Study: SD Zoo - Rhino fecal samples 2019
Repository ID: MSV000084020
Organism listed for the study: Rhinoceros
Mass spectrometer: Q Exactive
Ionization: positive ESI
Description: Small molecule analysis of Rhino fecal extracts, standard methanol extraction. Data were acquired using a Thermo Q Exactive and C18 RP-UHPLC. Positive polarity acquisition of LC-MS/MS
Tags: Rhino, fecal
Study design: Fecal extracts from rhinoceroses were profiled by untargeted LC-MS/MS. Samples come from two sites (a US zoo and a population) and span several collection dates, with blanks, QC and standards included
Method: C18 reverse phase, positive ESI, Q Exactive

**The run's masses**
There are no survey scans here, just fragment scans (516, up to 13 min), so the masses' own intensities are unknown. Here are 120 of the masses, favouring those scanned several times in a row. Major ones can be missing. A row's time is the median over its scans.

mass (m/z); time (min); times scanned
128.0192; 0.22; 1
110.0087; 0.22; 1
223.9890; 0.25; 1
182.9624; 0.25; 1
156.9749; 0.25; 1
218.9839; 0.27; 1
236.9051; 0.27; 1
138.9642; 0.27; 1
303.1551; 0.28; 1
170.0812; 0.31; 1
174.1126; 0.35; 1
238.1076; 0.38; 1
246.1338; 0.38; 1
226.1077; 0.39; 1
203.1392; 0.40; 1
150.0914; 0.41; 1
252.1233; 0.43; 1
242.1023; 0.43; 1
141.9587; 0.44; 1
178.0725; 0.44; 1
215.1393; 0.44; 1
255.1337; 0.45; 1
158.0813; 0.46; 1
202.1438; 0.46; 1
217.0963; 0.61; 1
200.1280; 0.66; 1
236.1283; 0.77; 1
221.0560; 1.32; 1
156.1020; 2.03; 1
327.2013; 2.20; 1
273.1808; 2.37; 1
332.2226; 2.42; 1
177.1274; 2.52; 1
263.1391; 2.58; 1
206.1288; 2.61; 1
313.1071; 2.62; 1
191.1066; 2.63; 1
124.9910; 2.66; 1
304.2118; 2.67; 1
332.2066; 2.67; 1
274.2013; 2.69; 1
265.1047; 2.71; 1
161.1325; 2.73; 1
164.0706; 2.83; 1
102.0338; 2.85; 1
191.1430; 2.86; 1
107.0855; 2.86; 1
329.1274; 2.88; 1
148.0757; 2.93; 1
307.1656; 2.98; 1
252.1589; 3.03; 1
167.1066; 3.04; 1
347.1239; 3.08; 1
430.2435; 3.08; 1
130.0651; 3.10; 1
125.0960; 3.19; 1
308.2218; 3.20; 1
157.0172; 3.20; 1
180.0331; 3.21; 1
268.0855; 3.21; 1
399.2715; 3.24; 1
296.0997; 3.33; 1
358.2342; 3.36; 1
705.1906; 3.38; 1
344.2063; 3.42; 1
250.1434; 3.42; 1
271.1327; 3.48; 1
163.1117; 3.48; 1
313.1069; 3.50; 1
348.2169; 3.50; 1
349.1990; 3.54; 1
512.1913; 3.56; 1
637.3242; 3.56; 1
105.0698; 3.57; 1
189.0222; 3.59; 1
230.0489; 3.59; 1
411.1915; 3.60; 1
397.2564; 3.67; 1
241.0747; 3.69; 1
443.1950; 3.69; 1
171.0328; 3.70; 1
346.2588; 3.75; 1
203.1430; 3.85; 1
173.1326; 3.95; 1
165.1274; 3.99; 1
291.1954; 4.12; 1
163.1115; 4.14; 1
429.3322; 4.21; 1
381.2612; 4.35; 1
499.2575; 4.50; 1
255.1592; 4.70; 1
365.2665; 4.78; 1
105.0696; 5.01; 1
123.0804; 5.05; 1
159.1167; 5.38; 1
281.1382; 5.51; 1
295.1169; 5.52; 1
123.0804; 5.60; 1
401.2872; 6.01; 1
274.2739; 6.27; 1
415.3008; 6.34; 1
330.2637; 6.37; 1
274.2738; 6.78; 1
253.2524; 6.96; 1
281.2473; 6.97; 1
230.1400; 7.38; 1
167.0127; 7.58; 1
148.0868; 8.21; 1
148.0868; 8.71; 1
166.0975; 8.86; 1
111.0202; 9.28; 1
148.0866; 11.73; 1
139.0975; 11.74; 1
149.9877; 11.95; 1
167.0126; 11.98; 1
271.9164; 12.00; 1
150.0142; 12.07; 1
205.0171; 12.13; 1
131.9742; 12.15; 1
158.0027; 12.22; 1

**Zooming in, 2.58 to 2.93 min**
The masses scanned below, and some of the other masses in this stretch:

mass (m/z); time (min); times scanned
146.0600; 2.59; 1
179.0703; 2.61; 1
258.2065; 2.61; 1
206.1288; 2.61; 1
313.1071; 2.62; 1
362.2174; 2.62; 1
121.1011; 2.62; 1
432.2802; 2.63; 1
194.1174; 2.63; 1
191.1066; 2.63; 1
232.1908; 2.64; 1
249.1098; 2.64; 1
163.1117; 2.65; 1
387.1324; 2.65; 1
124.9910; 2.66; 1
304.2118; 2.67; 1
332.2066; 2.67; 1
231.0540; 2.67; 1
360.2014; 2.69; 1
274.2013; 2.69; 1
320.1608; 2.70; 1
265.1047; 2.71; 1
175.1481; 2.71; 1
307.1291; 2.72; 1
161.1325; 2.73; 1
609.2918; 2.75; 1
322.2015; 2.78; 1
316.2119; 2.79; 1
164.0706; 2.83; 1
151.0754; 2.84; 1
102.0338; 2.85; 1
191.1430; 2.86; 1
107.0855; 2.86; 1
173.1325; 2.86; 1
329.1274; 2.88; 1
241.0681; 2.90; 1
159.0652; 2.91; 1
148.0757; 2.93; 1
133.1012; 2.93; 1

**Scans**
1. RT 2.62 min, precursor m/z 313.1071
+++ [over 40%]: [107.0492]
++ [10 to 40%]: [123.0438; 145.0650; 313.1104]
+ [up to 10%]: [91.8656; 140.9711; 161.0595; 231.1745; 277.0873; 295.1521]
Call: Composition C18H17O5+; not identified further. Estimated probability 0.99.
Assigned peaks:
107.0492: C7H7O+
123.0438: C7H7O2+ (C11H10O3 lost)
145.0650: C10H9O+ (C8H8O4 lost)
161.0595: C10H9O2+ (C8H8O3 lost)
313.1104: C18H17O5+ precursor

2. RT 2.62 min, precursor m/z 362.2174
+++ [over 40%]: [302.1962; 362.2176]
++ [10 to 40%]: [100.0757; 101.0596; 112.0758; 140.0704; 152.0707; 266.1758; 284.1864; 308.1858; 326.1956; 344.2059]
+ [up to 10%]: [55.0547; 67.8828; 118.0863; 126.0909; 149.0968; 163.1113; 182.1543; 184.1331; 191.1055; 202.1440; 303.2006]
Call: Likely formula C17H31NO7 ([M+H]+, ion C17H32NO7+). Estimated probability 0.96.
Assigned peaks:
55.0547: C4H7+
100.0757: C5H10NO+
101.0596: C5H9O2+
112.0758: C6H10NO+
118.0863: C5H12NO2+
126.0909: C7H12NO+
140.0704: C7H10NO2+
149.0968: C10H13O+
152.0707: C8H10NO2+
163.1113: C11H15O+
182.1543: C11H20NO+ (C6H12O6 lost)
184.1331: C10H18NO2+ (C7H14O5 lost)
202.1440: C10H20NO3+ (C7H12O4 lost)
266.1758: C15H24NO3+
284.1864: C15H26NO4+ (C2H6O3 lost)
302.1962: C15H28NO5+ (C2H4O2 lost)
308.1858: C17H26NO4+ (3 H2O lost)
326.1956: C17H28NO5+ (2 H2O lost)
344.2059: C17H30NO6+ (H2O lost)
362.2176: C17H32NO7+ precursor

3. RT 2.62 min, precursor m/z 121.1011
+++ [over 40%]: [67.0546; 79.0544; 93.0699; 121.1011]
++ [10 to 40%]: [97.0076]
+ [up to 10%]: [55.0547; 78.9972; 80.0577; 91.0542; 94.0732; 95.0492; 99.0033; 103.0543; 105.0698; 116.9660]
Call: Composition C9H13+; not identified further. Estimated probability 1.00.
Assigned peaks:
55.0547: C4H7+ (C5H6 lost)
67.0546: C5H7+ (C4H6 lost)
79.0544: C6H7+ (C3H6 lost)
91.0542: C7H7+ (C2H6 lost)
93.0699: C7H9+ (C2H4 lost)
105.0698: C8H9+ (CH4 lost)
121.1011: C9H13+ precursor

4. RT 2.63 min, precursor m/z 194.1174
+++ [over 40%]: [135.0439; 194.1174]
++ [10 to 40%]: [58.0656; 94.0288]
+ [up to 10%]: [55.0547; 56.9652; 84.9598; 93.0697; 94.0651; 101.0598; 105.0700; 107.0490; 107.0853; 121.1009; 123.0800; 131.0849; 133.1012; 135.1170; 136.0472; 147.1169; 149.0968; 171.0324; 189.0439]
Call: Composition C11H16NO2+; not identified further. Estimated probability 1.00.
Assigned peaks:
58.0656: C3H8N+ (C8H8O2 lost)
93.0697: C7H9+ (C4H7NO2 lost)
94.0288: C5H4NO+ (C6H12O lost)
101.0598: C5H9O2+ (C6H7N lost)
105.0700: C8H9+ (C3H7NO2 lost)
107.0490: C7H7O+ (C4H9NO lost)
121.1009: C9H13+ (C2H3NO2 lost)
123.0800: C8H11O+ (C3H5NO lost)
133.1012: C10H13+ (CH3NO2 lost)
135.0439: C8H7O2+ (C3H9N lost)
135.1170: C10H15+ (CHNO2 lost)
194.1174: C11H16NO2+ precursor

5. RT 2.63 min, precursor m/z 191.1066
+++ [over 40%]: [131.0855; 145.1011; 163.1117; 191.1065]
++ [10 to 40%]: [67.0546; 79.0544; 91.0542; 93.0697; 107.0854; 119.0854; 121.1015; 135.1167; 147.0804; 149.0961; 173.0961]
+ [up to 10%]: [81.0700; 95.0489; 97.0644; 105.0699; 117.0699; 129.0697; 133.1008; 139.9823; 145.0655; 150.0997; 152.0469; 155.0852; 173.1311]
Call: Composition C12H15O2+; not identified further. Estimated probability 1.00.
Assigned peaks:
67.0546: C5H7+ (C7H8O2 lost)
79.0544: C6H7+ (C6H8O2 lost)
91.0542: C7H7+ (C5H8O2 lost)
93.0697: C7H9+ (C5H6O2 lost)
97.0644: C6H9O+ (C6H6O lost)
105.0699: C8H9+ (C4H6O2 lost)
107.0854: C8H11+ (C4H4O2 lost)
117.0699: C9H9+ (C3H6O2 lost)
119.0854: C9H11+ (C3H4O2 lost)
121.1015: C9H13+ (C3H2O2 lost)
129.0697: C10H9+ (C2H6O2 lost)
131.0855: C10H11+ (C2H4O2 lost)
135.1167: C10H15+ (C2O2 lost)
145.1011: C11H13+ (CH2O2 lost)
147.0804: C10H11O+ (C2H4O lost)
149.0961: C10H13O+ (C2H2O lost)
155.0852: C12H11+ (2 H2O lost)
163.1117: C11H15O+ (CO lost)
173.0961: C12H13O+ (H2O lost)
191.1065: C12H15O2+ precursor

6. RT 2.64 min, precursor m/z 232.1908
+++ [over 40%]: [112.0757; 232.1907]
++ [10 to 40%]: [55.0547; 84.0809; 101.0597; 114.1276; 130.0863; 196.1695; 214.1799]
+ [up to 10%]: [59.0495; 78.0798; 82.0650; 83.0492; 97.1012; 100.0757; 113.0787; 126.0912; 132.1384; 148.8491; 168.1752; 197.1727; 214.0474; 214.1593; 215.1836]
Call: Likely formula C12H25NO3 ([M+H]+, ion C12H26NO3+). Estimated probability 0.99.
Assigned peaks:
55.0547: C4H7+ (C8H19NO3 lost)
82.0650: C5H8N+
83.0492: C5H7O+
84.0809: C5H10N+ (C7H16O3 lost)
97.1012: C7H13+ (C5H13NO3 lost)
100.0757: C5H10NO+ (C7H16O2 lost)
101.0597: C5H9O2+ (C7H17NO lost)
112.0757: C6H10NO+
114.1276: C7H16N+ (C5H10O3 lost)
130.0863: C6H12NO2+ (C6H14O lost)
132.1384: C7H18NO+ (C5H8O2 lost)
168.1752: C11H22N+ (CH2O2 + H2O lost)
196.1695: C12H22NO+ (2 H2O lost)
214.1799: C12H24NO2+ (H2O lost)
232.1907: C12H26NO3+ precursor

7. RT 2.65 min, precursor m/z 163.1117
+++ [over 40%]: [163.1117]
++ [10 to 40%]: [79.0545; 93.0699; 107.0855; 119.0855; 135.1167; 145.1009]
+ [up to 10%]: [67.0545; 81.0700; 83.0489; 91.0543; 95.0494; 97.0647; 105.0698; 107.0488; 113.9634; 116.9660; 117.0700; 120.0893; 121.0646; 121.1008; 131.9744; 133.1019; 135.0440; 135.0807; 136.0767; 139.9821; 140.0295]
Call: Composition C11H15O+; not identified further. Estimated probability 1.00.
Assigned peaks:
67.0545: C5H7+ (C6H8O lost)
79.0545: C6H7+ (C5H8O lost)
81.0700: C6H9+ (C5H6O lost)
83.0489: C5H7O+ (C6H8 lost)
91.0543: C7H7+ (C4H8O lost)
93.0699: C7H9+ (C4H6O lost)
95.0494: C6H7O+ (C5H8 lost)
97.0647: C6H9O+ (C5H6 lost)
105.0698: C8H9+ (C3H6O lost)
107.0488: C7H7O+ (C4H8 lost)
107.0855: C8H11+ (C3H4O lost)
117.0700: C9H9+ (C2H6O lost)
119.0855: C9H11+ (C2H4O lost)
121.0646: C8H9O+ (C3H6 lost)
121.1008: C9H13+ (C2H2O lost)
133.1019: C10H13+ (CH2O lost)
135.0807: C9H11O+ (C2H4 lost)
135.1167: C10H15+ (CO lost)
145.1009: C11H13+ (H2O lost)
163.1117: C11H15O+ precursor

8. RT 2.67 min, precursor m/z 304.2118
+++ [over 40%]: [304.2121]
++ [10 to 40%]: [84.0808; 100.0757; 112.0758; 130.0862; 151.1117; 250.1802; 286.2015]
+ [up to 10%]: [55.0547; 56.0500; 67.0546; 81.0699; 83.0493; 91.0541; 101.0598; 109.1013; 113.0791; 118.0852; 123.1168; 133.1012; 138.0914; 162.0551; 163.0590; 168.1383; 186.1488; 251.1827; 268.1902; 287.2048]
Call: Likely formula C15H29NO5 ([M+H]+, ion C15H30NO5+). Estimated probability 0.98. Class: Fatty Acyls.
Structure candidates for C15H29NO5 [M+H]+, most likely first:
O=C(O)CCCCCCCC(O)CNCCCCC(=O)O (in silico): 11%
other: 89%
Assigned peaks:
55.0547: C4H7+
56.0500: C3H6N+
67.0546: C5H7+
81.0699: C6H9+
83.0493: C5H7O+
84.0808: C5H10N+
91.0541: C7H7+
100.0757: C5H10NO+
101.0598: C5H9O2+
109.1013: C8H13+ (C7H17NO5 lost)
112.0758: C6H10NO+ (C9H20O4 lost)
123.1168: C9H15+ (C6H15NO5 lost)
130.0862: C6H12NO2+ (C9H18O3 lost)
133.1012: C10H13+
138.0914: C8H12NO+
151.1117: C10H15O+
168.1383: C10H18NO+ (C5H12O4 lost)
186.1488: C10H20NO2+ (C5H10O3 lost)
250.1802: C15H24NO2+ (3 H2O lost)
268.1902: C15H26NO3+ (2 H2O lost)
286.2015: C15H28NO4+ (H2O lost)
304.2121: C15H30NO5+ precursor

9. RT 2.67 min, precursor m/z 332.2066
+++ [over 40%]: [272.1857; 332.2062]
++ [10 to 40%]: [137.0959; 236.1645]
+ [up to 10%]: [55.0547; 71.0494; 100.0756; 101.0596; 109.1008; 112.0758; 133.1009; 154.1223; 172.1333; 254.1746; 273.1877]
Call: Composition C16H30NO6+; not identified further. Estimated probability 0.97.
Assigned peaks:
100.0756: C5H10NO+
101.0596: C5H9O2+
137.0959: C9H13O+ (C7H17NO5 lost)
172.1333: C9H18NO2+ (C7H12O4 lost)
236.1645: C14H22NO2+
272.1857: C14H26NO4+ (C2H4O2 lost)
332.2062: C16H30NO6+ precursor

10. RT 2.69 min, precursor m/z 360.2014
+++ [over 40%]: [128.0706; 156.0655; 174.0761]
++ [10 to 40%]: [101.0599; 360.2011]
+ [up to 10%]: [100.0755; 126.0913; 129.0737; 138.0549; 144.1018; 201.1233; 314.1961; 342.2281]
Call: Likely formula C17H29NO7 ([M+H]+, ion C17H30NO7+). Estimated probability 0.90.
Assigned peaks:
101.0599: C5H9O2+
126.0913: C7H12NO+
128.0706: C6H10NO2+
156.0655: C7H10NO3+
174.0761: C7H12NO4+ (C10H18O3 lost)
360.2011: C17H30NO7+ precursor

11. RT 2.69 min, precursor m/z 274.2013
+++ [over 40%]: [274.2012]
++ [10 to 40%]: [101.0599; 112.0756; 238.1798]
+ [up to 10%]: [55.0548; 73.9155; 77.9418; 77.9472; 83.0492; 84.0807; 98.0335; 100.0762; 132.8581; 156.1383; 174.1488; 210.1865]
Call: Likely formula C14H27NO4 ([M+H]+, ion C14H28NO4+). Estimated probability 0.98.
Structure candidates for C14H27NO4 [M+H]+, most likely first:
O=C(O)CCCCCCCCNCCCCC(=O)O (in silico): 16%
other: 84%
Assigned peaks:
55.0548: C4H7+
83.0492: C5H7O+ (C9H21NO3 lost)
84.0807: C5H10N+ (C9H18O4 lost)
100.0762: C5H10NO+ (C9H18O3 lost)
101.0599: C5H9O2+ (C9H19NO2 lost)
112.0756: C6H10NO+ (C8H18O3 lost)
156.1383: C9H18NO+ (C5H10O3 lost)
174.1488: C9H20NO2+ (C5H8O2 lost)
238.1798: C14H24NO2+ (2 H2O lost)
274.2012: C14H28NO4+ precursor

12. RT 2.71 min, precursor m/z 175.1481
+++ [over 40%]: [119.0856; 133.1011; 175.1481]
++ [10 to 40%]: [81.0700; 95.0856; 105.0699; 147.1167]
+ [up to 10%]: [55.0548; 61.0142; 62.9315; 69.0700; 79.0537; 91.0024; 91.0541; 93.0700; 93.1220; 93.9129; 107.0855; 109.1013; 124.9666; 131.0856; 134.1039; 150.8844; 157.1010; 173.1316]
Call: Composition C13H19+; not identified further. Estimated probability 1.00.
Structure candidates for C13H20O [M+H-H2O]+, most likely first:
2,5,5-trimethyl-1,3,6,7-tetrahydronaphthalen-2-ol, CC1(O)CC=C2C(=CCCC2(C)C)C1: 12%
CC1=CC2=CC(O)CC(C)(C)C2CC1 (in silico): 3%
other: 85%
Assigned peaks:
55.0548: C4H7+ (C9H12 lost)
69.0700: C5H9+ (C8H10 lost)
79.0537: C6H7+ (C7H12 lost)
81.0700: C6H9+ (C7H10 lost)
91.0541: C7H7+ (C6H12 lost)
93.0700: C7H9+ (C6H10 lost)
95.0856: C7H11+ (C6H8 lost)
105.0699: C8H9+ (C5H10 lost)
107.0855: C8H11+ (C5H8 lost)
109.1013: C8H13+ (C5H6 lost)
119.0856: C9H11+ (C4H8 lost)
131.0856: C10H11+ (C3H8 lost)
133.1011: C10H13+ (C3H6 lost)
147.1167: C11H15+ (C2H4 lost)
175.1481: C13H19+ precursor

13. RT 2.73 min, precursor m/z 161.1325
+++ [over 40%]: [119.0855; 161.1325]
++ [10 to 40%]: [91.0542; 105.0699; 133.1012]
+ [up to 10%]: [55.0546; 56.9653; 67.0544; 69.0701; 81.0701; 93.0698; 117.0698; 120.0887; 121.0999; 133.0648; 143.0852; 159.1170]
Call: Composition C12H17+; not identified further. Estimated probability 0.99.
Assigned peaks:
55.0546: C4H7+ (C8H10 lost)
69.0701: C5H9+ (C7H8 lost)
81.0701: C6H9+ (C6H8 lost)
91.0542: C7H7+ (C5H10 lost)
93.0698: C7H9+ (C5H8 lost)
105.0699: C8H9+ (C4H8 lost)
117.0698: C9H9+ (C3H8 lost)
119.0855: C9H11+ (C3H6 lost)
133.1012: C10H13+ (C2H4 lost)
161.1325: C12H17+ precursor

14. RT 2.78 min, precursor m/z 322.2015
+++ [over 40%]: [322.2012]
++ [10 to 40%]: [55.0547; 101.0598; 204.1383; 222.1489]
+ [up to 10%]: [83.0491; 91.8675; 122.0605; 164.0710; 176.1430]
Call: Composition C18H28NO4+; not identified further. Estimated probability 1.00.
Assigned peaks:
55.0547: C4H7+
83.0491: C5H7O+
101.0598: C5H9O2+
122.0605: C7H8NO+
164.0710: C9H10NO2+ (C9H18O2 lost)
176.1430: C12H18N+ (C6H10O4 lost)
204.1383: C13H18NO+ (C5H10O3 lost)
222.1489: C13H20NO2+ (C5H8O2 lost)
322.2012: C18H28NO4+ precursor

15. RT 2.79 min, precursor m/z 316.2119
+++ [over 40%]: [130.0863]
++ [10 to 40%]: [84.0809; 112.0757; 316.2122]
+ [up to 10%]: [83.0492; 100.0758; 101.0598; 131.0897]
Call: Likely formula C16H29NO5 ([M+H]+, ion C16H30NO5+). Estimated probability 0.72.
Assigned peaks:
84.0809: C5H10N+
101.0598: C5H9O2+
112.0757: C6H10NO+
130.0863: C6H12NO2+ (C10H18O3 lost)
316.2122: C16H30NO5+ precursor

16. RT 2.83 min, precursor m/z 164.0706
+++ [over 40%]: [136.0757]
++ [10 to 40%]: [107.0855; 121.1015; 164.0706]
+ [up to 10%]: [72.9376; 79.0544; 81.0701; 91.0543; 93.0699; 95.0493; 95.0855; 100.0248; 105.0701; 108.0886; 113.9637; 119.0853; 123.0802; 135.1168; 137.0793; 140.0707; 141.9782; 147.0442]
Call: Composition C9H10NO2+; not identified further. Estimated probability 0.98.
Structure candidates for C9H11NO3 [M+H-H2O]+, most likely first:
Tyrosine, NC(Cc1ccc(O)cc1)C(=O)O: 15%
2-(2-imino-6-oxocyclohexylidene)propanoic acid, CC(C(=O)O)=C1C(=N)CCCC1=O: 5%
CC(=O)c1c(CO)cnc(C)c1O: 4%
3-Hydroxyphenylalanine, NC(Cc1cccc(O)c1)C(=O)O: 3%
other: 73%
Assigned peaks:
81.0701: C6H9+ (C3HNO2 lost)
91.0543: C7H7+ (C2H3NO2 lost)
93.0699: C7H9+ (C2HNO2 lost)
136.0757: C8H10NO+ (CO lost)
164.0706: C9H10NO2+ precursor

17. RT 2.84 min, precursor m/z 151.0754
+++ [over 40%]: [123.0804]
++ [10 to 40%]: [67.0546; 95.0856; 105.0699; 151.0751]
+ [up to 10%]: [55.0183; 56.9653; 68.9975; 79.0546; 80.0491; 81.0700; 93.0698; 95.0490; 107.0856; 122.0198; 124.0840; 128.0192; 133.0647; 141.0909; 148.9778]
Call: Composition C9H11O2+; not identified further. Estimated probability 1.00.
Structure candidates for C9H12O3 [M+H-H2O]+, most likely first:
4-(cyclopenten-1-yl)-4-oxobutanoic acid, O=C(O)CCC(=O)C1=CCCC1: 12%
3-(4-oxocyclohex-2-en-1-yl)propanoic acid, O=C(O)CCC1C=CC(=O)CC1: 8%
other: 80%
Assigned peaks:
67.0546: C5H7+ (C4H4O2 lost)
79.0546: C6H7+ (C3H4O2 lost)
81.0700: C6H9+ (C3H2O2 lost)
95.0856: C7H11+ (C2O2 lost)
105.0699: C8H9+ (CH2O2 lost)
107.0856: C8H11+ (CO2 lost)
123.0804: C8H11O+ (CO lost)
133.0647: C9H9O+ (H2O lost)
151.0751: C9H11O2+ precursor

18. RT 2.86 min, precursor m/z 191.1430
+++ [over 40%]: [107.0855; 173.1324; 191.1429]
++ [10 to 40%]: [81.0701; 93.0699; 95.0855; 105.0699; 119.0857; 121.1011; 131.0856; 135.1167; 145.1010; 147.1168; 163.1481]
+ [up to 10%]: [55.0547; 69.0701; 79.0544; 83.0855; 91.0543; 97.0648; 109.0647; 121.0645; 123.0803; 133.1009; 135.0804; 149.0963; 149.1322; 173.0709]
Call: Composition C13H19O+; not identified further. Estimated probability 1.00.
Assigned peaks:
55.0547: C4H7+ (C9H12O lost)
69.0701: C5H9+ (C8H10O lost)
79.0544: C6H7+ (C7H12O lost)
81.0701: C6H9+ (C7H10O lost)
83.0855: C6H11+ (C7H8O lost)
91.0543: C7H7+ (C6H12O lost)
93.0699: C7H9+ (C6H10O lost)
95.0855: C7H11+ (C6H8O lost)
97.0648: C6H9O+ (C7H10 lost)
105.0699: C8H9+ (C5H10O lost)
107.0855: C8H11+ (C5H8O lost)
109.0647: C7H9O+ (C6H10 lost)
119.0857: C9H11+ (C4H8O lost)
121.0645: C8H9O+ (C5H10 lost)
121.1011: C9H13+ (C4H6O lost)
123.0803: C8H11O+ (C5H8 lost)
131.0856: C10H11+ (C3H8O lost)
133.1009: C10H13+ (C3H6O lost)
135.0804: C9H11O+ (C4H8 lost)
135.1167: C10H15+ (C3H4O lost)
145.1010: C11H13+ (C2H6O lost)
147.1168: C11H15+ (C2H4O lost)
149.0963: C10H13O+ (C3H6 lost)
149.1322: C11H17+ (C2H2O lost)
163.1481: C12H19+ (CO lost)
173.1324: C13H17+ (H2O lost)
191.1429: C13H19O+ precursor

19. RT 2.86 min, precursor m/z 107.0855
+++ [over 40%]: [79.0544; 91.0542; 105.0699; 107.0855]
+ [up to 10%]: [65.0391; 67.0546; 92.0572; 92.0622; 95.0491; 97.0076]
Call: Composition C8H11+; not identified further. Estimated probability 1.00.
Assigned peaks:
65.0391: C5H5+ (C3H6 lost)
79.0544: C6H7+ (C2H4 lost)
91.0542: C7H7+ (CH4 lost)
107.0855: C8H11+ precursor

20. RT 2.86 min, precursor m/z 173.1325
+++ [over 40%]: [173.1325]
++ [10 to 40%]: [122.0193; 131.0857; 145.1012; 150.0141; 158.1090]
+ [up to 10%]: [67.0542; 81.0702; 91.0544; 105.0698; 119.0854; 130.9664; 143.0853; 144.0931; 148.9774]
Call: Composition C13H17+; not identified further. Estimated probability 1.00.
Structure candidates, most likely first:
4,6,7-trimethyl-1,2,3,4-tetrahydronaphthalen-1-ol, Cc1cc2c(cc1C)C(O)CCC2C as [M+H-H2O]+: 10%
2,2,4,7-tetramethyl-1,3-dihydroinden-1-ol, Cc1ccc(C)c2c1CC(C)(C)C2O as [M+H-H2O]+: 4%
1,1,6-Trimethyl-1,2-dihydronaphthalene, Cc1ccc2c(c1)C=CCC2(C)C as [M+H]+: 3%
other: 83%
Assigned peaks:
67.0542: C5H7+ (C8H10 lost)
81.0702: C6H9+ (C7H8 lost)
91.0544: C7H7+ (C6H10 lost)
105.0698: C8H9+ (C5H8 lost)
119.0854: C9H11+ (C4H6 lost)
131.0857: C10H11+ (C3H6 lost)
143.0853: C11H11+ (C2H6 lost)
144.0931: C11H12+•
145.1012: C11H13+ (C2H4 lost)
158.1090: C12H14+•
173.1325: C13H17+ precursor

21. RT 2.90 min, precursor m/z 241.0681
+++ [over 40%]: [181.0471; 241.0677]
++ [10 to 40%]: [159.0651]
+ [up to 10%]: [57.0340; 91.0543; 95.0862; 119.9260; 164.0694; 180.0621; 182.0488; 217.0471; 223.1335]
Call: C9H14O6, seen as [M+Na]+; assigned to triacetin, CC(=O)OCC(COC(C)=O)OC(C)=O. Estimated probability 0.91. Class: Glycerolipids.
Structure candidates for C9H14O6 [M+Na]+, most likely first:
triacetin, CC(=O)OCC(COC(C)=O)OC(C)=O: 91%
other: 9%
Assigned peaks:
57.0340: C3H5O+ (C6H9NaO5 lost)
91.0543: C7H7+
95.0862: C7H11+ (C2H3NaO6 lost)
159.0651: C7H11O4+ (C2H3NaO2 lost)
181.0471: C7H10NaO4+ (C2H4O2 lost)
241.0677: C9H14NaO6+ precursor

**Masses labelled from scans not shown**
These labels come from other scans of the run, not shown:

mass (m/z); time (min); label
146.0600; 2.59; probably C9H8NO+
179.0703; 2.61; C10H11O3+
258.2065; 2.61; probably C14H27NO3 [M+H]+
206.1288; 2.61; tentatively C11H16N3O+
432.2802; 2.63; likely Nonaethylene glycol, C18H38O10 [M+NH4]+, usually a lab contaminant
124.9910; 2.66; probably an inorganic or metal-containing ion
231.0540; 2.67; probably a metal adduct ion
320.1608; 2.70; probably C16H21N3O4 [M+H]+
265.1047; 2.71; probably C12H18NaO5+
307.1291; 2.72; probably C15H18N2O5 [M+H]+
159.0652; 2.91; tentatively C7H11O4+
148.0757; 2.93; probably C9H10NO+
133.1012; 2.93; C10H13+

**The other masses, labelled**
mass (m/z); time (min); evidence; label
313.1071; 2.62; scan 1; C18H17O5+
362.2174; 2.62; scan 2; probably C17H31NO7 [M+H]+
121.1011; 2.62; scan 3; C9H13+
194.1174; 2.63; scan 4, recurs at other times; C11H16NO2+ (perhaps background, or a peak's tail)
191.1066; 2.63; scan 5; C12H15O2+
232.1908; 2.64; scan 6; probably C12H25NO3 [M+H]+
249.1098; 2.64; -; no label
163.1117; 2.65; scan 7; C11H15O+
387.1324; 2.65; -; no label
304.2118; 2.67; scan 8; probably C15H29NO5 [M+H]+
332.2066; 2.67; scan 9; C16H30NO6+
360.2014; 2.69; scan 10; probably C17H29NO7 [M+H]+
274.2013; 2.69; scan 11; probably C14H27NO4 [M+H]+
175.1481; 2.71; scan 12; C13H19+
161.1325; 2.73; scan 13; C12H17+
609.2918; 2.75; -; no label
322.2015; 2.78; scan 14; C18H28NO4+
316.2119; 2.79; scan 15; probably C16H29NO5 [M+H]+
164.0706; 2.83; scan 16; C9H10NO2+
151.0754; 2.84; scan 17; C9H11O2+
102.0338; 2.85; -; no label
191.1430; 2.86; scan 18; C13H19O+
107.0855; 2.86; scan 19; C8H11+
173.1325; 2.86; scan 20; C13H17+
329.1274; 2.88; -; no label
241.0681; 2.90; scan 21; triacetin, C9H14O6 [M+Na]+